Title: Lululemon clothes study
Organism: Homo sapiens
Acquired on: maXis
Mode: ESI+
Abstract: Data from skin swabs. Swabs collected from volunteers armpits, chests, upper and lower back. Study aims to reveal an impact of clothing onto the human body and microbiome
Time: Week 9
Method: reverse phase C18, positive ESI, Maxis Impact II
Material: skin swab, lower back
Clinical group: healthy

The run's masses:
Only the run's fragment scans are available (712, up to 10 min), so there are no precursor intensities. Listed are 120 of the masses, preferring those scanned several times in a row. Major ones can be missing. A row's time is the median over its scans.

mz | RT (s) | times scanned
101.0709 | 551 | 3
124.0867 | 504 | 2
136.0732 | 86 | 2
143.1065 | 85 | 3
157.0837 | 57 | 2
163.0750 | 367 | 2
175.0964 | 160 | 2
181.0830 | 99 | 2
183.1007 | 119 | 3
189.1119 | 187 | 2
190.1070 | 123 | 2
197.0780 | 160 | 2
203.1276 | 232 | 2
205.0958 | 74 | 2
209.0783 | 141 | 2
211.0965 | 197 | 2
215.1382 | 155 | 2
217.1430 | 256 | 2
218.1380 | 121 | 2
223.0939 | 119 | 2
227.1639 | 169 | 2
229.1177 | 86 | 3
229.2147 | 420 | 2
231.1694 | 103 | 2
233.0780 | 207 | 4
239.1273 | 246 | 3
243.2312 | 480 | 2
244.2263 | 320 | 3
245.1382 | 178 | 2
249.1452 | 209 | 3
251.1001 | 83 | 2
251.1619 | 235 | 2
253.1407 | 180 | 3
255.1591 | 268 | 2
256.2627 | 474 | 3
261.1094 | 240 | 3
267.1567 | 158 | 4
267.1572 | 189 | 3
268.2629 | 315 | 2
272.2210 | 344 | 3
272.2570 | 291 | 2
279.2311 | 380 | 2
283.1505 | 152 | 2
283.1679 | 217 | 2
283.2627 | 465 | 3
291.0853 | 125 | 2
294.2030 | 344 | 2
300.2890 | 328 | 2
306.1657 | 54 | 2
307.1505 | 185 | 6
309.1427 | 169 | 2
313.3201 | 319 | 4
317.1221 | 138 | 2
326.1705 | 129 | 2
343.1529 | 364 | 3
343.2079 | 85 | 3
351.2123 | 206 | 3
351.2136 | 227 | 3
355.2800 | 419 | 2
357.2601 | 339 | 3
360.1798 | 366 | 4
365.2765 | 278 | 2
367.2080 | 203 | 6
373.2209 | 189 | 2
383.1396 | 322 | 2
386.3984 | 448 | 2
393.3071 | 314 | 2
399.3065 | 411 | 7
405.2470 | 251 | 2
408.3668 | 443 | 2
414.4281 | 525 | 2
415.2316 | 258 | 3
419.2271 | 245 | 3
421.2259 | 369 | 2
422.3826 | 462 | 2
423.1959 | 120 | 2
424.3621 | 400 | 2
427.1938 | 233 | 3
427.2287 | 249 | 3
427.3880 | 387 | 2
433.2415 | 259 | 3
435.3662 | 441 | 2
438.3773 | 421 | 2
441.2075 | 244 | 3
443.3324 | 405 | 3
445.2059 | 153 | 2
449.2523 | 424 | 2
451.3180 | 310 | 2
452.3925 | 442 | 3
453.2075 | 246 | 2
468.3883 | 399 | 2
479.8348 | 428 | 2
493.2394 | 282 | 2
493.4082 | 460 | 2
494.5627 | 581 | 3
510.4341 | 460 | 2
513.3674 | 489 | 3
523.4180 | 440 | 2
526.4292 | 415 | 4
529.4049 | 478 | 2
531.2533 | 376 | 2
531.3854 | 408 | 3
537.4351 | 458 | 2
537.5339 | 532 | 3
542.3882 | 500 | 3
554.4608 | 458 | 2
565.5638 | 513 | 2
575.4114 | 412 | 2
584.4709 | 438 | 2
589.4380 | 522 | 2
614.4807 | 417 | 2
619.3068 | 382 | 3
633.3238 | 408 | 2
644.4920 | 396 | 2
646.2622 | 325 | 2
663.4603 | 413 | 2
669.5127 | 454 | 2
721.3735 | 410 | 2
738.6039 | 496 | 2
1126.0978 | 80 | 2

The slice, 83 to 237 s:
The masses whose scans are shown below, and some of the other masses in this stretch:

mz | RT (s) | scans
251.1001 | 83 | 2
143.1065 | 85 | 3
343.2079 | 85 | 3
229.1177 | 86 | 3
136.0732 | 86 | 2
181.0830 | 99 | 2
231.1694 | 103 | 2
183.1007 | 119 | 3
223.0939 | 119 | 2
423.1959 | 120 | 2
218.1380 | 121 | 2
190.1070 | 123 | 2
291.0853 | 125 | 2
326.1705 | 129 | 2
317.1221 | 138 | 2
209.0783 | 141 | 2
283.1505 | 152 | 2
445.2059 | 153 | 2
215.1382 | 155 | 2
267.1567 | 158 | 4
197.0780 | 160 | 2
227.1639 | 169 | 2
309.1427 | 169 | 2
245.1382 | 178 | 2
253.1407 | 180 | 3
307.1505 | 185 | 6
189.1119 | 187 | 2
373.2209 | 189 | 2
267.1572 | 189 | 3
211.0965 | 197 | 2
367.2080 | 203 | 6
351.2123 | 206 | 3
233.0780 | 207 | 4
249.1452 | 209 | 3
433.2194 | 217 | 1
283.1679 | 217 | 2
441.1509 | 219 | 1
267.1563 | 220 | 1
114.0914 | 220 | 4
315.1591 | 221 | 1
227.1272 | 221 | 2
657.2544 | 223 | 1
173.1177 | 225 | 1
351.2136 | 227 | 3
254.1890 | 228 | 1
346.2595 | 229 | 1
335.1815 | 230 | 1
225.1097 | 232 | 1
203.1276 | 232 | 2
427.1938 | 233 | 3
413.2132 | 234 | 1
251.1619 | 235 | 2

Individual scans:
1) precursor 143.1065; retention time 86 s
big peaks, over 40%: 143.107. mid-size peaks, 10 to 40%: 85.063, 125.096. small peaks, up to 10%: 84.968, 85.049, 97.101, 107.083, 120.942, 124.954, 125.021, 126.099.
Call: C8H15O2+; most likely C8H14O2 as [M+H]+. No structure assigned. (p = 0.97).
Peaks:
- 143.107 C8H15O2+ precursor
- 125.096 C8H13O+ (H2O lost)
- 97.101 C7H13+ (CH2O2 lost)
- 85.063 C5H9O+ (C3H6O lost)
Chance of each structure for C8H14O2 [M+H]+:
- 19% gamma-Octanolactone, CCCCC1CCC(=O)O1
- 4% 2,2-dimethyl-4-methylidene-1,3-dioxepane, C=C1CCCOC(C)(C)O1
- 4% 1-(4-methyloxolan-2-yl)prop-2-en-1-ol, C=CC(O)C1CC(C)CO1
- 73% other

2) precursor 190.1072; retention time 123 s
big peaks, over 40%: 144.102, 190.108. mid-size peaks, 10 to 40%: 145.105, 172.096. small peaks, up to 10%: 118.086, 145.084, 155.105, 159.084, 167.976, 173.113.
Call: Ion formula C8H16NO4+; adduct and structure open. (p = 1.00).
Peaks:
- 190.108 C8H16NO4+ precursor
- 172.096 C8H14NO3+ (H2O lost)
- 144.102 C7H14NO2+ (CH2O2 lost)
- 118.086 C5H12NO2+ (C3H4O2 lost)

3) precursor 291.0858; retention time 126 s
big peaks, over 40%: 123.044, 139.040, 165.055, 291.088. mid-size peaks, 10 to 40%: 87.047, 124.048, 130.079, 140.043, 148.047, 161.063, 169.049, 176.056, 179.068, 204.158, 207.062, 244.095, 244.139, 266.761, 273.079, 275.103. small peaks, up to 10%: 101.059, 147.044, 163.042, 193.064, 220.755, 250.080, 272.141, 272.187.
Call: Ion formula C15H15O6+; adduct and structure open. (p = 1.00).
Peaks:
- 291.088 C15H15O6+ precursor
- 273.079 C15H13O5+ (H2O lost)
- 193.064 C14H9O+
- 179.068 C10H11O3+
- 169.049 C8H9O4+
- 165.055 C9H9O3+
- 147.044 C9H7O2+
- 139.040 C7H7O3+
- 123.044 C7H7O2+
- 101.059 C5H9O2+
Chance of each structure for C15H14O6 [M+H]+:
- 25% epicatechin, Oc1cc(O)c2c(c1)OC(c1ccc(O)c(O)c1)C(O)C2
- 8% 2-(2,3-dihydroxyphenyl)-3,4-dihydro-2H-chromene-3,5,7-triol, Oc1cc(O)c2c(c1)OC(c1cccc(O)c1O)C(O)C2
- 6% 3`,4,4`,5,7-Pentahydroxyflavan, Oc1cc(O)c2c(c1)OC(c1ccc(O)c(O)c1)CC2O
- 61% other

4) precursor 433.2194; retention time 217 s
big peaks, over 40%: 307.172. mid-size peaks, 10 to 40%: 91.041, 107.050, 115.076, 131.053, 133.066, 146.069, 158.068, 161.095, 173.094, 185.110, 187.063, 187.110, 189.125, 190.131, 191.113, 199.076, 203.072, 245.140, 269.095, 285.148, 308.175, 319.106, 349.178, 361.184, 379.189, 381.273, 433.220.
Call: C24H33O7+; most likely C24H32O7 as [M+H]+. No structure assigned. A better scan would help confirm this. (p = 0.90).
Peaks:
- 433.220 C24H33O7+ precursor
- 379.189 C24H27O4+ (3 H2O lost)
- 361.184 C24H25O3+
- 349.178 C23H25O3+
- 285.148 C18H21O3+
- 245.140 C12H21O5+
- 203.072 C12H11O3+
- 199.076 C13H11O2+
- 187.110 C13H15O+
- 161.095 C11H13O+
- 133.066 C9H9O+
- 115.076 C6H11O2+
- 107.050 C7H7O+
- 91.041 C3H7O3+

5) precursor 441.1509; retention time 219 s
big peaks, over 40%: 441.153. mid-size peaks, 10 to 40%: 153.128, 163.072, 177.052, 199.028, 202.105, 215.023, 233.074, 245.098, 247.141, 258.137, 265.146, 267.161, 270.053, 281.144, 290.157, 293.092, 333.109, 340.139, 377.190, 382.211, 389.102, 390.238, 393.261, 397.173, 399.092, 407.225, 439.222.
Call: Tentative composition C22H26NaO8+. Another ion of the same compound would help confirm this.

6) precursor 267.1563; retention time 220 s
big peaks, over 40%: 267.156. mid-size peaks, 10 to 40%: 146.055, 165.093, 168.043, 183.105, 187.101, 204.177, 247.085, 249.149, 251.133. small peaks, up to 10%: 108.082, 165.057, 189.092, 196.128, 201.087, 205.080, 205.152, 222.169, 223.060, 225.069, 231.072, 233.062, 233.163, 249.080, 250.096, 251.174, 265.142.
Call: Tentative composition C15H23O4+. A better scan would help confirm this.

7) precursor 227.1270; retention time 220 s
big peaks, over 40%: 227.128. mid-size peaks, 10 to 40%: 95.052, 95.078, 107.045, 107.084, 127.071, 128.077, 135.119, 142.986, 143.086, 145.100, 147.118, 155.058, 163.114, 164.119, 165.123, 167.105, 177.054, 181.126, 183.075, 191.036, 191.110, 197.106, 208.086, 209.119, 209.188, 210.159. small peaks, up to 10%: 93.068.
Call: Tentative composition C12H19O4+. Much of the strong signal is not assigned to this ion.

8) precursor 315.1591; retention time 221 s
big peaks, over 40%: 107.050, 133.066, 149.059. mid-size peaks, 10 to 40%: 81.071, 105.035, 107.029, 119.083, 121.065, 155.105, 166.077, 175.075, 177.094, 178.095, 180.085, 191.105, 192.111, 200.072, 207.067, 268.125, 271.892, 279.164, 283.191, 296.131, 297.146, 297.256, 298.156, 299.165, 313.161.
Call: C19H23O4+; most likely C19H22O4 as [M+H]+. No structure assigned. (p = 0.79).
Peaks:
- 297.146 C19H21O3+ (H2O lost)
- 207.067 C11H11O4+
- 191.105 C12H15O2+
- 175.075 C11H11O2+
- 155.105 C9H15O2+
- 149.059 C9H9O2+
- 133.066 C9H9O+
- 121.065 C8H9O+
- 107.050 C7H7O+
- 81.071 C6H9+

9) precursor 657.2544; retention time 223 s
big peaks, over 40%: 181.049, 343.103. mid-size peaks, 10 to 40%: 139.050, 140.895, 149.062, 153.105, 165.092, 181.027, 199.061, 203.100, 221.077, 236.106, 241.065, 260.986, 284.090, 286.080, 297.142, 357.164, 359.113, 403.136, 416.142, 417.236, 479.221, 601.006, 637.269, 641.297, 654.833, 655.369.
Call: C34H41O13+; most likely C34H40O13 as [M+H]+. No structure assigned. A better scan would help confirm this. (p = 0.77).
Peaks:
- 479.221 C32H31O4+
- 403.136 C21H23O8+
- 359.113 C19H19O7+
- 357.164 C28H21+
- 343.103 C15H19O9+
- 260.986 C8H5O10+
- 199.061 C9H11O5+
- 181.049 C9H9O4+
- 165.092 C10H13O2+
- 149.062 C9H9O2+

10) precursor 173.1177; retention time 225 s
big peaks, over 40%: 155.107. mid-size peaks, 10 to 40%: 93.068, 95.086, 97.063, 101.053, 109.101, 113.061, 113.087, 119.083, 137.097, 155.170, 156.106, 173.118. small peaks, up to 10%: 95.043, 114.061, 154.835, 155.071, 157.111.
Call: C9H17O3+; most likely C9H16O3 as [M+H]+. No structure assigned. A better scan would help confirm this. (p = 0.91).
Peaks:
- 173.118 C9H17O3+ precursor
- 155.107 C9H15O2+ (H2O lost)
- 137.097 C9H13O+ (2 H2O lost)
- 113.061 C6H9O2+ (C3H8O lost)
- 109.101 C8H13+ (CH2O2 + H2O lost)
- 97.063 C6H9O+ (C3H8O2 lost)
- 95.086 C7H11+ (C2H6O3 lost)
Chance of each structure for C9H16O3 [M+H]+:
- 22% Hexacyclonate, O=C(O)CC1(CO)CCCCC1
- 8% 6-(2-hydroxybutyl)oxan-2-one, CCC(O)CC1CCCC(=O)O1
- 7% FA 9:1+1O, O=CCCCCCCCC(=O)O
- 6% 8-oxo-nonanoic acid, CC(=O)CCCCCCC(=O)O
- 57% other

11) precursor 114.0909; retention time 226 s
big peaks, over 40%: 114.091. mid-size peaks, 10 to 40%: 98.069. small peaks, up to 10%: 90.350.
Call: Ion formula C6H12NO+; adduct and structure open. A better scan would help confirm this.

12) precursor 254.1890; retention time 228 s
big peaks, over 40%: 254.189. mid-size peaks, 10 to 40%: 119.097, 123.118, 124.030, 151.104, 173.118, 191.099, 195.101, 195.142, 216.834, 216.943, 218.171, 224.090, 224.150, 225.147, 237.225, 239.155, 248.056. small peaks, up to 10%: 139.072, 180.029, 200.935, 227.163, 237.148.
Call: Tentative composition C18H24N+. A better scan would help confirm this. Much of the strong signal is not assigned to this ion.

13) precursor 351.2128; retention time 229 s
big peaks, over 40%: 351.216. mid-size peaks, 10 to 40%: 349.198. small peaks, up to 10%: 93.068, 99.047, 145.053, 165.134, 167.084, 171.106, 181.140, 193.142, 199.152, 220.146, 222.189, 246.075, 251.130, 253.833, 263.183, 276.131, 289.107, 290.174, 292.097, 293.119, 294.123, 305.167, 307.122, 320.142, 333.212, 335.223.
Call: Tentative composition C20H31O5+. A better scan would help confirm this.

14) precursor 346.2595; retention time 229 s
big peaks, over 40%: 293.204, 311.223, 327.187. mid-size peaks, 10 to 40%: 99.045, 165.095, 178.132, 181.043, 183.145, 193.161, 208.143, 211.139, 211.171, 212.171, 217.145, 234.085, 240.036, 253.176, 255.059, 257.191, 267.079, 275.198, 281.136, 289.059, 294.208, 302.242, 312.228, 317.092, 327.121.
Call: Tentative composition C18H36NO5+. Much of the strong signal is not assigned to this ion.

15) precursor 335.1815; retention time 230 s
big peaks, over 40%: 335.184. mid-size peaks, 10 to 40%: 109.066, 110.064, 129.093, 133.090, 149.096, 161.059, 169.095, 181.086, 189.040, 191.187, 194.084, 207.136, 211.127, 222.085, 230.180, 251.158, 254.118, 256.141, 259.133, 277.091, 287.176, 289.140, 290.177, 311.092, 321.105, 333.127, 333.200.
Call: Tentative composition C17H28NaO5+. Another ion of the same compound would help confirm this.

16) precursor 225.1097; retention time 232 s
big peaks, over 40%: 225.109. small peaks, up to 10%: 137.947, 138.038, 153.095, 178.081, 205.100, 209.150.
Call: Ion formula C10H18NaO4+; adduct and structure open. Another ion of the same compound would help confirm this.

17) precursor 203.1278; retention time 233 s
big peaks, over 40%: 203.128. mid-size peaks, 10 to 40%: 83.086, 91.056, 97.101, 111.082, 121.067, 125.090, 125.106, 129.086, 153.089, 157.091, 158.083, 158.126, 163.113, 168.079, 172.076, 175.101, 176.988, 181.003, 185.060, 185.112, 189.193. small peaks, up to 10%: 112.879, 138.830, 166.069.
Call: Ion formula C10H19O4+; adduct and structure open. A better scan would help confirm this. Much of the strong signal is not assigned to this ion.

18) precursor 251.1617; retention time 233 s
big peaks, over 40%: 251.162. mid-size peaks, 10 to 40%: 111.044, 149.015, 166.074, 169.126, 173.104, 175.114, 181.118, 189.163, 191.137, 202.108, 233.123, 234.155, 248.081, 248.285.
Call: Tentative composition C15H23O3+. A better scan would help confirm this. Much of the strong signal is not assigned to this ion.

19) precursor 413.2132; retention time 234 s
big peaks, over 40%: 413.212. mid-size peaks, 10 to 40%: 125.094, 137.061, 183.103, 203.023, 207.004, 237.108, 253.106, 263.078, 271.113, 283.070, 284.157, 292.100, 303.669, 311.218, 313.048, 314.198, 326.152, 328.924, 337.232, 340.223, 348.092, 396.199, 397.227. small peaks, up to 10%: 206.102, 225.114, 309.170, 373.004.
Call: Ion formula C19H34NaO8+; adduct and structure open. Another ion of the same compound would help confirm this.

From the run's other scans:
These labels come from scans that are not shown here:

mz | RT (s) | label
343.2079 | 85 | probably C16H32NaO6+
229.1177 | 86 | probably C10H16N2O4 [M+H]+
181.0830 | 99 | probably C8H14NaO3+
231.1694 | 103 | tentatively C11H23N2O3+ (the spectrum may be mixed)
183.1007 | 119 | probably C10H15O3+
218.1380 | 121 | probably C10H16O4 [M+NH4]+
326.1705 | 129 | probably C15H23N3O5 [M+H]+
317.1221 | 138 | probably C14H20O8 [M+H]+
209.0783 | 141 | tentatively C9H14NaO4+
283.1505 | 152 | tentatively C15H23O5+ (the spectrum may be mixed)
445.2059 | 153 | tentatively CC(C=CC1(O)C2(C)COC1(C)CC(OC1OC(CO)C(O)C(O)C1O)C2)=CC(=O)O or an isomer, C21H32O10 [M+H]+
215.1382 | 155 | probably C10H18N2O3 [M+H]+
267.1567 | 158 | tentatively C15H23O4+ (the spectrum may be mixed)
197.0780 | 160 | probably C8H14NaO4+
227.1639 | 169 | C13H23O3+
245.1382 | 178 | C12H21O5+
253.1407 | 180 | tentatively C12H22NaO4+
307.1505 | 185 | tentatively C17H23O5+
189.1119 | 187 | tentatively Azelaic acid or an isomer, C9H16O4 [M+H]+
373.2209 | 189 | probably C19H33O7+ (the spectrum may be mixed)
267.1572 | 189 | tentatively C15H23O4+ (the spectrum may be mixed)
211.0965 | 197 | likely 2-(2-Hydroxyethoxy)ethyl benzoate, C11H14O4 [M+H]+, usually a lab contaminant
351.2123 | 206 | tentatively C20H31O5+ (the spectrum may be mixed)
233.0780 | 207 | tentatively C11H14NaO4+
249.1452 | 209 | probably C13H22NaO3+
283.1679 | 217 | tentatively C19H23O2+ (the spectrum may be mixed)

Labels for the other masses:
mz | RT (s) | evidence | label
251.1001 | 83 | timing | probably [M+Na]+ of the molecule that gives 229.1177 (C10H16N2O4)
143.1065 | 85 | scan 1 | probably C8H14O2 [M+H]+
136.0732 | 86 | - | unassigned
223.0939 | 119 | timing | probably [M+Na]+ of the molecule that gives 218.1380 (C10H16O4)
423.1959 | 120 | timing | probably [2M+Na]+ of the molecule that gives 218.1380 (C10H16O4)
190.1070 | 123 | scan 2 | C8H16NO4+
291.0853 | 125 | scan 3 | C15H15O6+
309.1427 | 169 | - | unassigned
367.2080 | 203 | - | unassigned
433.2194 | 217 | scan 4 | probably C24H32O7 [M+H]+
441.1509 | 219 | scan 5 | tentatively C22H26NaO8+
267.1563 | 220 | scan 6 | tentatively C15H23O4+
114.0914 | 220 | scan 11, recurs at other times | probably C6H12NO+ (perhaps background, or a peak's tail)
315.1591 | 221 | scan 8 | probably C19H22O4 [M+H]+
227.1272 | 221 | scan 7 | tentatively C12H19O4+ (the spectrum may be mixed)
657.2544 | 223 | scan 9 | probably C34H40O13 [M+H]+
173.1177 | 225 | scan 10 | probably C9H16O3 [M+H]+
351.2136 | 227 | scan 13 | tentatively C20H31O5+
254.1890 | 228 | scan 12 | tentatively C18H24N+ (the spectrum may be mixed)
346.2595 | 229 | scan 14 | tentatively C18H36NO5+ (the spectrum may be mixed)
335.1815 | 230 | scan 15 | tentatively C17H28NaO5+
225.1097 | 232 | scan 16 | probably C10H18NaO4+
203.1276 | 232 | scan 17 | probably C10H19O4+ (the spectrum may be mixed)
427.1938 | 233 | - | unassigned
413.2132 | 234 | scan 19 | probably C19H34NaO8+
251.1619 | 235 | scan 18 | tentatively C15H23O3+ (the spectrum may be mixed)

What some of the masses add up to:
- At 86 s, 2 masses probably come from one molecule, C10H16N2O4: 229.1177 [M+H]+ and 251.1001 [M+Na]+.
- At 121 s, 3 masses probably come from one molecule, C10H16O4: 218.1380 [M+NH4]+, 223.0939 [M+Na]+ and 423.1959 [2M+Na]+.